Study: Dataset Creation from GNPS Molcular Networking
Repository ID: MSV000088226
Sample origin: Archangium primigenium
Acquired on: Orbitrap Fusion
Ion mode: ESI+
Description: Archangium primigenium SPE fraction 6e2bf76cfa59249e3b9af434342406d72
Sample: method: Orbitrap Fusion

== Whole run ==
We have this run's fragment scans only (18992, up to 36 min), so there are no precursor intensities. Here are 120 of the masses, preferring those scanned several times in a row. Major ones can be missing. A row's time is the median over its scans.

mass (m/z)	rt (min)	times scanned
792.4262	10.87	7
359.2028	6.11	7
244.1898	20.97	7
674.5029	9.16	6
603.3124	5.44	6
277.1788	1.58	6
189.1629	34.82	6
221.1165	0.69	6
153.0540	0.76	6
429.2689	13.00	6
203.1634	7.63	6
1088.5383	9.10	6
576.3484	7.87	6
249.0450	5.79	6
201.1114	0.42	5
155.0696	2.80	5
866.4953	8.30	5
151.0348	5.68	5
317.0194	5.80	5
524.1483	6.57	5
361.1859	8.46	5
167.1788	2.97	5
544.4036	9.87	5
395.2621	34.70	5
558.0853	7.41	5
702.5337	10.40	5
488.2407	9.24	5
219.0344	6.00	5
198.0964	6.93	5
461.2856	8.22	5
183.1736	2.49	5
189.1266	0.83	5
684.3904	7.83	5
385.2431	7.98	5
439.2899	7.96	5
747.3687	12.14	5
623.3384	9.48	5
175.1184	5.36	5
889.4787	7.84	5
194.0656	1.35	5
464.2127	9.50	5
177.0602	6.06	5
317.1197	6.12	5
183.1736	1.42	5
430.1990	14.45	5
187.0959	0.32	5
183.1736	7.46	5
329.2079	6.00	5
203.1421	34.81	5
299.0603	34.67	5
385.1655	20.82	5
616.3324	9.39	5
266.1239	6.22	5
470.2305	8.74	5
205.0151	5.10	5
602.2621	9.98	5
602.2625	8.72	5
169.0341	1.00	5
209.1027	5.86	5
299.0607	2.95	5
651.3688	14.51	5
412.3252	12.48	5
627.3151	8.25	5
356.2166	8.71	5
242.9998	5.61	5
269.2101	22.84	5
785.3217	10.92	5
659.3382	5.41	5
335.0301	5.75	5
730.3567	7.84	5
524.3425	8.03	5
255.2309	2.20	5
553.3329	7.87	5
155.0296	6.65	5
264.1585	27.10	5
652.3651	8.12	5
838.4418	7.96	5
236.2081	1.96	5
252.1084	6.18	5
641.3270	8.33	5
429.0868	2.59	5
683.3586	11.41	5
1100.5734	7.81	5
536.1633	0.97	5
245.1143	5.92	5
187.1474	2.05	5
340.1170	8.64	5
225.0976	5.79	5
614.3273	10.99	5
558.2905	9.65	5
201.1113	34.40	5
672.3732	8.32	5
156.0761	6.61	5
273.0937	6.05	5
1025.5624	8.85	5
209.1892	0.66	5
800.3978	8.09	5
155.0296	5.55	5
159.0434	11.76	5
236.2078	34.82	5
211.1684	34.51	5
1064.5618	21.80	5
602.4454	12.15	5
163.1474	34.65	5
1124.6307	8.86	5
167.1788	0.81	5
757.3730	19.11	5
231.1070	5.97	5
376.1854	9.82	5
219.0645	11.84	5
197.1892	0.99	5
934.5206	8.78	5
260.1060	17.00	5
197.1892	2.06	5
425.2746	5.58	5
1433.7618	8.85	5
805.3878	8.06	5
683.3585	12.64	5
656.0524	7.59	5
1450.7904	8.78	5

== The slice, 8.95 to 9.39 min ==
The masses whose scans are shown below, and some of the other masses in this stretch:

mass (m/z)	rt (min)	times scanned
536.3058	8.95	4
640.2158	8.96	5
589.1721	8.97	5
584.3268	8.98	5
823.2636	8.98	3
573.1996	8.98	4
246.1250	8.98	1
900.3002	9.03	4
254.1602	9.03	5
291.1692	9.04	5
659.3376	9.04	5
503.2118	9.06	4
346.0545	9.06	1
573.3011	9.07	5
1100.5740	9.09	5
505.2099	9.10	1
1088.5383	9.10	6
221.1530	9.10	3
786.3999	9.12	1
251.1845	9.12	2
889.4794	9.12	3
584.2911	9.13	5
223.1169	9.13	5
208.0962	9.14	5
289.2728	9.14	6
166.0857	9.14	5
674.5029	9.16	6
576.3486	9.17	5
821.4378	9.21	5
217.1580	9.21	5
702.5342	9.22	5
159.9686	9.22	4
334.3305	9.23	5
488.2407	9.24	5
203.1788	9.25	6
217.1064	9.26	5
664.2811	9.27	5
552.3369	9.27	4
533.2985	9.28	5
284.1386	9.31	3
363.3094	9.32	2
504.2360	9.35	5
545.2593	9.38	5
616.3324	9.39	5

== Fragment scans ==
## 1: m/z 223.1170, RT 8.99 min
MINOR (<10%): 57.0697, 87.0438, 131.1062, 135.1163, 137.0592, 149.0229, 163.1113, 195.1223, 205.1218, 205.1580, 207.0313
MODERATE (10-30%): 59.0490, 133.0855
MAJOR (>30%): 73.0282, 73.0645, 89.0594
Ion C9H19O6+, likely [M+H]+ of C9H18O6; structure open. (p = 0.98).
Assigned peaks: 57.0697 C4H9+; 59.0490 C3H7O+; 73.0282 C3H5O2+; 73.0645 C4H9O+; 87.0438 C4H7O2+; 89.0594 C4H9O2+; 131.1062 C7H15O2+ (C2H4O4 lost); 133.0855 C6H13O3+ (C3H6O3 lost); 137.0592 C8H9O2+; 195.1223 C8H19O5+ (CO lost)
Ranked candidates for C9H18O6 [M+H]+: 50% 2-[2-[2-(2-hydroxyethoxy)ethoxy]ethoxy]ethyl formate, O=COCCOCCOCCOCCO; 50% something else

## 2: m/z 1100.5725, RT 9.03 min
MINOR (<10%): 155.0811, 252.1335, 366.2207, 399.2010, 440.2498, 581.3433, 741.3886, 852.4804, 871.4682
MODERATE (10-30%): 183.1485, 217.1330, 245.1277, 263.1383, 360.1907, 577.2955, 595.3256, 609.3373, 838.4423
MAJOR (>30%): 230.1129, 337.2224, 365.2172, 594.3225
Ion formula C55H78N11O13+; adduct and structure open. (p = 0.98). Class: Carboxylic acids and derivatives.
Assigned peaks: 155.0811 C7H11N2O2+; 183.1485 C10H19N2O+; 217.1330 C13H17N2O+; 230.1129 C9H16N3O4+; 245.1277 C14H17N2O2+; 252.1335 C12H18N3O3+; 263.1383 C14H19N2O3+; 337.2224 C17H29N4O3+; 365.2172 C18H29N4O4+; 838.4423 C41H60N9O10+; 852.4804 C39H66N9O12+

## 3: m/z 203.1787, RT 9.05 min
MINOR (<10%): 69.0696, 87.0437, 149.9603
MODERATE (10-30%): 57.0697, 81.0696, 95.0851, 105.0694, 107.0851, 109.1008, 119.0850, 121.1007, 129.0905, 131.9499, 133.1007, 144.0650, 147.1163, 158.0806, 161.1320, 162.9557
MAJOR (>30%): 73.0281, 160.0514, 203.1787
Ion formula probably C15H23+.

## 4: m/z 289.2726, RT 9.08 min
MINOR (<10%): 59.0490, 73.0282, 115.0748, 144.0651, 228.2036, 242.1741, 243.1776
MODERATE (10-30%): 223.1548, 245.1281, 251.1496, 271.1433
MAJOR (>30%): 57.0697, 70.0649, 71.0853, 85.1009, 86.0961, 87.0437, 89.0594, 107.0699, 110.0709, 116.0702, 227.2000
Low-mass fragments fit 107.0699 C4H11O3+, 89.0594 C4H9O2+, 87.0437 C4H7O2+, 86.0961 C5H12N+, 85.1009 C6H13+, 73.0282 C3H5O2+, 71.0853 C5H11+, 70.0649 C4H8N+, 59.0490 C3H7O+, 57.0697 C4H9+. Commonly read as 89.0594 (polyethylene glycol unit), 86.0961 (leucine or isoleucine immonium), 70.0649 (proline immonium), though other structures fit. Formula: undetermined. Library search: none.

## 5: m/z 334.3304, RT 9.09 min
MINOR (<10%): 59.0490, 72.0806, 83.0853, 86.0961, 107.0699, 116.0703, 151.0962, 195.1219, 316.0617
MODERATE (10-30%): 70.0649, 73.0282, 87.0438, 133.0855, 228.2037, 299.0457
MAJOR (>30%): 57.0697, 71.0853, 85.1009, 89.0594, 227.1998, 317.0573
Ion C19H44NO3+, likely [M+NH4]+ of C19H40O3; structure open. (p = 0.77).
Assigned peaks: 57.0697 C4H9+; 59.0490 C3H7O+; 71.0853 C5H11+; 73.0282 C3H5O2+; 83.0853 C6H11+; 85.1009 C6H13+; 87.0438 C4H7O2+; 107.0699 C4H11O3+
Ranked candidates for C19H40O3 [M+NH4]+: 46% 2-(2-pentadecoxyethoxy)ethanol, CCCCCCCCCCCCCCCOCCOCCO; 54% something else

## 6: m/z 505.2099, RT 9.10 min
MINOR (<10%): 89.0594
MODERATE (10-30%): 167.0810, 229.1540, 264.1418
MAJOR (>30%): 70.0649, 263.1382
Ion formula probably C24H33N4O6S+. (p = 0.88).
Assigned peaks: 70.0649 C4H8N+; 167.0810 C8H11N2O2+; 229.1540 C11H21N2O3+; 263.1382 C14H19N2O3+

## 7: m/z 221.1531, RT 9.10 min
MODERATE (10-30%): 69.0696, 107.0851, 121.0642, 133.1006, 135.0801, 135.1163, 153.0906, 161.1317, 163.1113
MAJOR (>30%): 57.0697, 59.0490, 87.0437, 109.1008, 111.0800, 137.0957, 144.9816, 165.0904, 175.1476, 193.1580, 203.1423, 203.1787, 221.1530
Ion formula C14H21O2+; adduct and structure open. (p = 1.00).
Assigned peaks: 57.0697 C4H9+; 59.0490 C3H7O+; 69.0696 C5H9+; 87.0437 C4H7O2+; 107.0851 C8H11+; 109.1008 C8H13+; 111.0800 C7H11O+; 121.0642 C8H9O+; 133.1006 C10H13+ (C4H8O2 lost); 135.0801 C9H11O+ (C5H10O lost); 135.1163 C10H15+ (C4H6O2 lost); 137.0957 C9H13O+ (C5H8O lost); 153.0906 C9H13O2+ (C5H8 lost); 161.1317 C12H17+ (C2H4O2 lost); 163.1113 C11H15O+ (C3H6O lost); 165.0904 C10H13O2+ (C4H8 lost); 175.1476 C13H19+ (CH2O2 lost); 193.1580 C13H21O+ (CO lost); 203.1423 C14H19O+ (H2O lost); 221.1530 C14H21O2+ precursor

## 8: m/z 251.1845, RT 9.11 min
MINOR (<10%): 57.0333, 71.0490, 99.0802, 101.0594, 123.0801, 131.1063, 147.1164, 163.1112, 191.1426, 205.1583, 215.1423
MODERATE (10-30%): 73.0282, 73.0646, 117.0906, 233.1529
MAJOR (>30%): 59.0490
Ion C12H27O5+, likely [M+H]+ of C12H26O5; structure open. (p = 1.00). Class: Organooxygen compounds.
Assigned peaks: 57.0333 C3H5O+; 59.0490 C3H7O+; 71.0490 C4H7O+; 73.0282 C3H5O2+; 73.0646 C4H9O+; 99.0802 C6H11O+; 101.0594 C5H9O2+; 117.0906 C6H13O2+; 123.0801 C8H11O+; 131.1063 C7H15O2+; 147.1164 C11H15+; 163.1112 C11H15O+

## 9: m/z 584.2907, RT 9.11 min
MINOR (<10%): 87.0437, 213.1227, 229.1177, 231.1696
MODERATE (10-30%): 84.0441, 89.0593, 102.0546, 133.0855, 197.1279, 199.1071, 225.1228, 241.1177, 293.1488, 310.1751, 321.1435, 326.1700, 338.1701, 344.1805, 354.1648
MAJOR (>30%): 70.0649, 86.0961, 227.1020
Low-mass fragments fit 133.0855 C6H13O3+, 102.0546 C4H8NO2+, 89.0593 C4H9O2+, 87.0437 C4H7O2+, 86.0961 C5H12N+, 84.0441 C4H6NO+, 70.0649 C4H8N+. Commonly read as 89.0593 (polyethylene glycol unit), 86.0961 (leucine or isoleucine immonium), 70.0649 (proline immonium), though other structures fit. Formula: undetermined. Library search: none.

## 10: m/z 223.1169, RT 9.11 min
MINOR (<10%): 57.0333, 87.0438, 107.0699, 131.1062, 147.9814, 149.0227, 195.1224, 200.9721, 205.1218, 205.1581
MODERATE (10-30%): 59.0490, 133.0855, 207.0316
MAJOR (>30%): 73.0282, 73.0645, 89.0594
Ion C9H19O6+, likely [M+H]+ of C9H18O6; structure open. (p = 0.98).
Assigned peaks: 57.0333 C3H5O+; 59.0490 C3H7O+; 73.0282 C3H5O2+; 73.0645 C4H9O+; 87.0438 C4H7O2+; 89.0594 C4H9O2+; 107.0699 C4H11O3+; 131.1062 C7H15O2+ (C2H4O4 lost); 133.0855 C6H13O3+ (C3H6O3 lost); 195.1224 C8H19O5+ (CO lost)
Ranked candidates for C9H18O6 [M+H]+: 50% 2-[2-[2-(2-hydroxyethoxy)ethoxy]ethoxy]ethyl formate, O=COCCOCCOCCOCCO; 50% something else

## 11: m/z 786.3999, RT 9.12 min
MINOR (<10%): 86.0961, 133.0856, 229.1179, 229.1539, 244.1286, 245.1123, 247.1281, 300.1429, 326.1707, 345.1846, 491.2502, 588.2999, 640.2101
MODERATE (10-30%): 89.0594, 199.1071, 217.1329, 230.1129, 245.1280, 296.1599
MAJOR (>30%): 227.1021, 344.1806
Ion C38H56N7O11+, likely [M+H]+ of C38H55N7O11; structure open. (p = 0.78).
Assigned peaks: 86.0961 C5H12N+; 199.1071 C9H15N2O3+; 217.1329 C13H17N2O+; 227.1021 C10H15N2O4+; 229.1539 C11H21N2O3+; 230.1129 C9H16N3O4+; 245.1123 C10H17N2O5+; 245.1280 C14H17N2O2+; 247.1281 C10H19N2O5+; 300.1429 C14H22NO6+; 588.2999 C29H42N5O8+

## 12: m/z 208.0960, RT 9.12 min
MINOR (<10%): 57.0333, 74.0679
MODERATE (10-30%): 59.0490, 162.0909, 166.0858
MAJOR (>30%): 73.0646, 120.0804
Tentatively N-acetylphenylalanine, CC(=O)NC(Cc1ccccc1)C(=O)O or a related isomer (C11H13NO3, [M+H]+). (p = 0.68). Class: Carboxylic acids and derivatives.
Assigned peaks: 57.0333 C3H5O+; 59.0490 C3H7O+; 73.0646 C4H9O+; 120.0804 C8H10N+ (C3H4O3 lost); 162.0909 C10H12NO+ (CH2O2 lost); 166.0858 C9H12NO2+ (C2H2O lost)
Ranked candidates for C11H13NO3 [M+H]+: 43% N-acetylphenylalanine, CC(=O)NC(Cc1ccccc1)C(=O)O; 57% something else

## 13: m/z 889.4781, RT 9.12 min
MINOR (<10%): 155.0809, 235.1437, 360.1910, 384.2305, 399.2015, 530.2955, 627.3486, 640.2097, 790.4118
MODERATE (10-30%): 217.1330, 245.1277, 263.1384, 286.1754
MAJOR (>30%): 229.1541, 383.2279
Tentatively CCC(C)C(NC(=O)C1CCCN1C(=O)CNC(=O)C1CCCN1C(=O)C(Cc1ccccc1)NC(=O)C1CCCN1C(=O)C(Cc1ccc(O)cc1)NC(=O)C(N)C(C)C)C(=O)O or a related isomer (C46H64N8O10, [M+H]+). (p = 0.51). Class: Carboxylic acids and derivatives.
Assigned peaks: 155.0809 C7H11N2O2+; 217.1330 C13H17N2O+; 229.1541 C11H21N2O3+; 235.1437 C13H19N2O2+; 245.1277 C14H17N2O2+; 263.1384 C14H19N2O3+; 790.4118 C41H56N7O9+ (C5H9NO lost)
Ranked candidates for C46H64N8O10 [M+H]+: 27% CCC(C)C(NC(=O)C1CCCN1C(=O)CNC(=O)C1CCCN1C(=O)C(Cc1ccccc1)NC(=O)C1CCCN1C(=O)C(Cc1ccc(O)cc1)NC(=O)C(N)C(C)C)C(=O)O; 3% CCC(C)C(NC(=O)C1CCCN1C(=O)CNC(=O)C1CCCN1C(=O)C(Cc1ccccc1)NC(=O)C1CCCN1C(=O)C(NC(=O)C(N)Cc1ccc(O)cc1)C(C)C)C(=O)O (in silico); 70% something else

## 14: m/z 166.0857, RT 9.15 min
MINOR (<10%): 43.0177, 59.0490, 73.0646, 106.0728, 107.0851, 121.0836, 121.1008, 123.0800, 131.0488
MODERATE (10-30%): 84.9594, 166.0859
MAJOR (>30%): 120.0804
Ion formula C9H12NO2+; adduct and structure open. May be an in-source fragment. (p = 1.00).
Assigned peaks: 43.0177 C2H3O+; 59.0490 C3H7O+; 73.0646 C4H9O+ (C5H3NO lost); 107.0851 C8H11+ (CHNO2 lost); 120.0804 C8H10N+ (CH2O2 lost); 123.0800 C8H11O+ (HNCO lost); 131.0488 C9H7O+ (H2O + NH3 lost); 166.0859 C9H12NO2+ precursor

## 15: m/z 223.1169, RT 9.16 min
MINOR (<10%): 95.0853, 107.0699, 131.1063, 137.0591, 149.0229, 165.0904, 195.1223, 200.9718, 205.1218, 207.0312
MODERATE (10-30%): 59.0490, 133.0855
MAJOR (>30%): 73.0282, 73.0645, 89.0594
[M+H]+ of C9H18O6; best candidate, uncertain: 2-[2-[2-(2-hydroxyethoxy)ethoxy]ethoxy]ethyl formate, O=COCCOCCOCCOCCO. (p = 0.50).
Assigned peaks: 59.0490 C3H7O+; 73.0282 C3H5O2+; 73.0645 C4H9O+; 89.0594 C4H9O2+; 95.0853 C7H11+; 107.0699 C4H11O3+; 131.1063 C7H15O2+ (C2H4O4 lost); 133.0855 C6H13O3+ (C3H6O3 lost); 137.0591 C8H9O2+; 195.1223 C8H19O5+ (CO lost)
Ranked candidates for C9H18O6 [M+H]+: 50% 2-[2-[2-(2-hydroxyethoxy)ethoxy]ethoxy]ethyl formate, O=COCCOCCOCCOCCO; 50% something else

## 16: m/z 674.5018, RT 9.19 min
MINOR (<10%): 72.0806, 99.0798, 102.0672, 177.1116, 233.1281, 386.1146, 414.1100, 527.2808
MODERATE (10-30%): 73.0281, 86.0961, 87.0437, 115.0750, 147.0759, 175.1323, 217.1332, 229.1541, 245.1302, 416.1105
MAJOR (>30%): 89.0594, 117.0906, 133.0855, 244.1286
Ion formula C33H72NO12+; adduct and structure open. (p = 0.91). Class: Organooxygen compounds.
Assigned peaks: 73.0281 C3H5O2+; 87.0437 C4H7O2+; 89.0594 C4H9O2+; 99.0798 C6H11O+; 115.0750 C6H11O2+; 117.0906 C6H13O2+; 133.0855 C6H13O3+; 175.1323 C9H19O3+; 177.1116 C8H17O4+

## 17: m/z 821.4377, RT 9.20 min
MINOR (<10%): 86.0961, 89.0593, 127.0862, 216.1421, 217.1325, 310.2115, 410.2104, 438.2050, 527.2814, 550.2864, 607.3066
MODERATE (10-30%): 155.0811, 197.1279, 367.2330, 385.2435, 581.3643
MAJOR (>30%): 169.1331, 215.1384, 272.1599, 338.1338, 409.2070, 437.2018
Ion C38H61N8O12+, likely [M+H]+ of C38H60N8O12; structure open. (p = 0.92).
Assigned peaks: 86.0961 C5H12N+; 89.0593 C4H9O2+; 127.0862 C6H11N2O+; 155.0811 C7H11N2O2+; 169.1331 C9H17N2O+; 197.1279 C10H17N2O2+; 215.1384 C10H19N2O3+; 217.1325 C13H17N2O+; 310.2115 C16H28N3O3+; 527.2814 C23H39N6O8+; 581.3643 C28H49N6O7+; 607.3066 C28H43N6O9+
Ranked candidates for C38H60N8O12 [M+H]+: 20% CC(C)CC(NC(=O)C(NC(=O)C1CCCN1C(=O)C(CCC(=O)O)NC(=O)C1CCC(=O)N1)C(C)C)C(=O)NCC(=O)N1CCCC1C(=O)NC(C(=O)O)C(C)C (in silico); 80% something else

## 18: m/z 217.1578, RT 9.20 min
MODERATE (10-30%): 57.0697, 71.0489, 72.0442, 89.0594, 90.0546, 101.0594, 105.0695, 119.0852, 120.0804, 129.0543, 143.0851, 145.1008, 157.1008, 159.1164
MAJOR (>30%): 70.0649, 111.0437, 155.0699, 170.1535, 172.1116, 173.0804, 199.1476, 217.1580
Neutral losses: H2O to 199.1476. Low-mass fragments fit 172.1116 C12H14N+, 159.1164 C12H15+, 157.1008 C12H13+, 145.1008 C11H13+, 143.0851 C11H11+, 119.0852 C9H11+, 105.0695 C8H9+, 71.0489 C4H7O+, 57.0697 C4H9+. Formula: undetermined. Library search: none.

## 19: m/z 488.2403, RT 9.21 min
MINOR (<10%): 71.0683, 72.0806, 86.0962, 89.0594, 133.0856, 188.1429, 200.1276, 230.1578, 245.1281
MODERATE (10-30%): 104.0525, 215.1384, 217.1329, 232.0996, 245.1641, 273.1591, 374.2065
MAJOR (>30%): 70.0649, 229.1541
Low-mass fragments fit 89.0594 C4H9O2+, 70.0649 C4H8N+. Commonly read as 70.0649 (proline immonium), though other structures fit. Ranked ion formulas (unconfirmed): C22H38N3O7S+, score 0.48. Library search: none.

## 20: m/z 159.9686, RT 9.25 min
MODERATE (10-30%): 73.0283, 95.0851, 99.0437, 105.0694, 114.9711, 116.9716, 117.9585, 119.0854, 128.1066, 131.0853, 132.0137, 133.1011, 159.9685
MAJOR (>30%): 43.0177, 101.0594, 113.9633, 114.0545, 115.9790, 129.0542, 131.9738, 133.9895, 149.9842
Probably not a sample metabolite as such: iron adduct ion, FeC3H6NO3+. (p = 0.97)

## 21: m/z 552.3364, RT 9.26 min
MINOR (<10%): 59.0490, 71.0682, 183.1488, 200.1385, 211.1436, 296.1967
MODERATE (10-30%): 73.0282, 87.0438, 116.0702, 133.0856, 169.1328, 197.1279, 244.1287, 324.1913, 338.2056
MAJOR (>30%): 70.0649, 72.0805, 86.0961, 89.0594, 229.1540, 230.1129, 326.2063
Ion C27H46N5O7+, likely [M+H]+ of C27H45N5O7; structure open. (p = 0.95).
Assigned peaks: 59.0490 C3H7O+; 70.0649 C4H8N+; 72.0805 C4H10N+; 73.0282 C3H5O2+; 86.0961 C5H12N+; 87.0438 C4H7O2+; 116.0702 C5H10NO2+; 169.1328 C9H17N2O+; 183.1488 C10H19N2O+; 197.1279 C10H17N2O2+; 200.1385 C9H18N3O2+; 211.1436 C11H19N2O2+; 229.1540 C11H21N2O3+; 230.1129 C9H16N3O4+; 244.1287 C10H18N3O4+; 324.1913 C16H26N3O4+; 326.2063 C16H28N3O4+; 338.2056 C17H28N3O4+

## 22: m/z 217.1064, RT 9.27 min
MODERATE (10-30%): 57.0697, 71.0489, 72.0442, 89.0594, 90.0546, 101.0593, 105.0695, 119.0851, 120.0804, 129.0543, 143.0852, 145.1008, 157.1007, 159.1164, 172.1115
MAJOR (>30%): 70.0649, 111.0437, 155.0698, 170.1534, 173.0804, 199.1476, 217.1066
Neutral losses: C6H10O4 to 71.0489. Low-mass fragments fit 173.0804 C8H13O4+, 155.0698 C8H11O3+, 129.0543 C6H9O3+, 120.0804 C8H10N+, 111.0437 C6H7O2+, 101.0593 C5H9O2+, 89.0594 C4H9O2+, 72.0442 C3H6NO+, 71.0489 C4H7O+, 70.0649 C4H8N+, 57.0697 C4H9+. Commonly read as 89.0594 (polyethylene glycol unit), 70.0649 (proline immonium), though other structures fit. Formula: undetermined. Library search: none.

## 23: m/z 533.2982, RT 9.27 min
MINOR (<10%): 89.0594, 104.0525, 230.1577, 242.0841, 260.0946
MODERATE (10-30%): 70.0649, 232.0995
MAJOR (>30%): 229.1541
Low-mass fragments fit 89.0594 C4H9O2+, 70.0649 C4H8N+. Commonly read as 70.0649 (proline immonium), though other structures fit. Ranked ion formulas (unconfirmed): C24H45N4O7S+, score 0.14. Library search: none.

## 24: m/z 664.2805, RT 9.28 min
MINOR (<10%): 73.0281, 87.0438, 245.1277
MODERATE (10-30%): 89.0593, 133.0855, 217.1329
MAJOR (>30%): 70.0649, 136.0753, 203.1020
Low-mass fragments fit 136.0753 C8H10NO+, 133.0855 C6H13O3+, 89.0593 C4H9O2+, 87.0438 C4H7O2+, 73.0281 C3H5O2+, 70.0649 C4H8N+. Commonly read as 136.0753 (tyrosine immonium), 89.0593 (polyethylene glycol unit), 70.0649 (proline immonium), though other structures fit. Ranked ion formulas (unconfirmed): C33H43N3NaO10+, score 0.35. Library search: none.

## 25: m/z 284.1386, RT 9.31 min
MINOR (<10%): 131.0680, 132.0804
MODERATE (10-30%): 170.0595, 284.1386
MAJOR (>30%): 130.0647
Neutral formula C16H17N3O2 ([M+H]+); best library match cyclo(L-Trp-L-Pro), SMILES O=C1NC(Cc2c[nH]c3ccccc23)C(=O)N2CCCC12. Class: Carboxylic acids and derivatives.
Assigned peaks: 130.0647 C9H8N+ indolylmethyl (quinolinium); 132.0804 C9H10N+; 170.0595 C11H8NO+; 284.1386 C16H18N3O2+ precursor

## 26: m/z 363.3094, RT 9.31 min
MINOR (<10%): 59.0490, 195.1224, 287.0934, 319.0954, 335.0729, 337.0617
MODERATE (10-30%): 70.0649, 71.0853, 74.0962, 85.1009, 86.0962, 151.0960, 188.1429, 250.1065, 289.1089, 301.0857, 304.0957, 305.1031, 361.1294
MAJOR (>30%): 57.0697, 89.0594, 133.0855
Low-mass fragments fit 151.0960 C6H15O4+, 133.0855 C6H13O3+, 89.0594 C4H9O2+, 86.0962 C5H12N+, 85.1009 C6H13+, 74.0962 C4H12N+, 71.0853 C5H11+, 70.0649 C4H8N+, 59.0490 C3H7O+, 57.0697 C4H9+. Commonly read as 133.0855 (polyethylene glycol unit), 89.0594 (polyethylene glycol unit), 70.0649 (proline immonium), though other structures fit. Formula: undetermined. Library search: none.

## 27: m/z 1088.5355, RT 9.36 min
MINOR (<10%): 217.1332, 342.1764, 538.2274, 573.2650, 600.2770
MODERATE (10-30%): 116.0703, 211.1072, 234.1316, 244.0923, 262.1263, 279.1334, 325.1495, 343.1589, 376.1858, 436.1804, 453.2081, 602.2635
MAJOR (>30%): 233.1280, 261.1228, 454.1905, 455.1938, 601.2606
Low-mass fragments fit 116.0703 C5H10NO2+. Formula: undetermined. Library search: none.

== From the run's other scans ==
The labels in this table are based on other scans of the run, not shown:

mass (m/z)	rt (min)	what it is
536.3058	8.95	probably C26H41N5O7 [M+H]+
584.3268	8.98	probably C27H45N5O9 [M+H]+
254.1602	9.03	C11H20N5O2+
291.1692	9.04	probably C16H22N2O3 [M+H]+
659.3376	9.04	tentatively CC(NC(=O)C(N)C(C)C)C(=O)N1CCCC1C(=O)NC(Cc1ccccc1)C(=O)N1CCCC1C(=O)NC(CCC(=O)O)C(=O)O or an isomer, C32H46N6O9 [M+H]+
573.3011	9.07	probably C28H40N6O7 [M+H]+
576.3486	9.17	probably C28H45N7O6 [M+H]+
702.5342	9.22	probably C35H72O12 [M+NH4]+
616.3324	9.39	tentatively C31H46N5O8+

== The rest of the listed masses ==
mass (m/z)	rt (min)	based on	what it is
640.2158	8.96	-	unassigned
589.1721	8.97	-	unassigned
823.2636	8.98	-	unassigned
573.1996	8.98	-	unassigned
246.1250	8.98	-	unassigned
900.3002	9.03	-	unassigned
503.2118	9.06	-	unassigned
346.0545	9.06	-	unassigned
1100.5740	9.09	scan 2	C55H78N11O13+
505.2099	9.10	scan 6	tentatively C24H33N4O6S+
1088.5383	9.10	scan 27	unassigned
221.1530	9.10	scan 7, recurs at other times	C14H21O2+ (perhaps background, or a peak's tail)
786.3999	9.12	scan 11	probably C38H55N7O11 [M+H]+
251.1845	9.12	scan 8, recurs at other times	probably C12H26O5 [M+H]+ (perhaps background, or a peak's tail)
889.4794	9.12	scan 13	tentatively CCC(C)C(NC(=O)C1CCCN1C(=O)CNC(=O)C1CCCN1C(=O)C(Cc1ccccc1)NC(=O)C1CCCN1C(=O)C(Cc1ccc(O)cc1)NC(=O)C(N)C(C)C)C(=O)O or an isomer, C46H64N8O10 [M+H]+
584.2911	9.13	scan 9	unassigned
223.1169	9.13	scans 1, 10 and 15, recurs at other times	tentatively 2-[2-[2-(2-hydroxyethoxy)ethoxy]ethoxy]ethyl formate, C9H18O6 [M+H]+, usually a lab contaminant (perhaps background, or a peak's tail)
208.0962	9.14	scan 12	tentatively N-acetylphenylalanine or an isomer, C11H13NO3 [M+H]+
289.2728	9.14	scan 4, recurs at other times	unassigned (perhaps background, or a peak's tail)
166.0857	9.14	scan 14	C9H12NO2+
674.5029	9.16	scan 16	C33H72NO12+
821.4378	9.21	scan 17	probably C38H60N8O12 [M+H]+
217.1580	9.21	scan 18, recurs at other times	unassigned (perhaps background, or a peak's tail)
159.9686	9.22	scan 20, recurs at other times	probably an iron adduct ion (perhaps background, or a peak's tail)
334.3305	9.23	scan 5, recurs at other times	probably C19H40O3 [M+NH4]+ (perhaps background, or a peak's tail)
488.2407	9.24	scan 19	unassigned
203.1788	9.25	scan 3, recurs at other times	tentatively C15H23+ (perhaps background, or a peak's tail)
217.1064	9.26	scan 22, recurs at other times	unassigned (perhaps background, or a peak's tail)
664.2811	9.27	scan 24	unassigned
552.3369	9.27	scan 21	probably C27H45N5O7 [M+H]+
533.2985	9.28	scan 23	unassigned
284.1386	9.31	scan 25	putatively cyclo(L-Trp-L-Pro), C16H17N3O2 [M+H]+
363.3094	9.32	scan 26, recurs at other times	unassigned (perhaps background, or a peak's tail)
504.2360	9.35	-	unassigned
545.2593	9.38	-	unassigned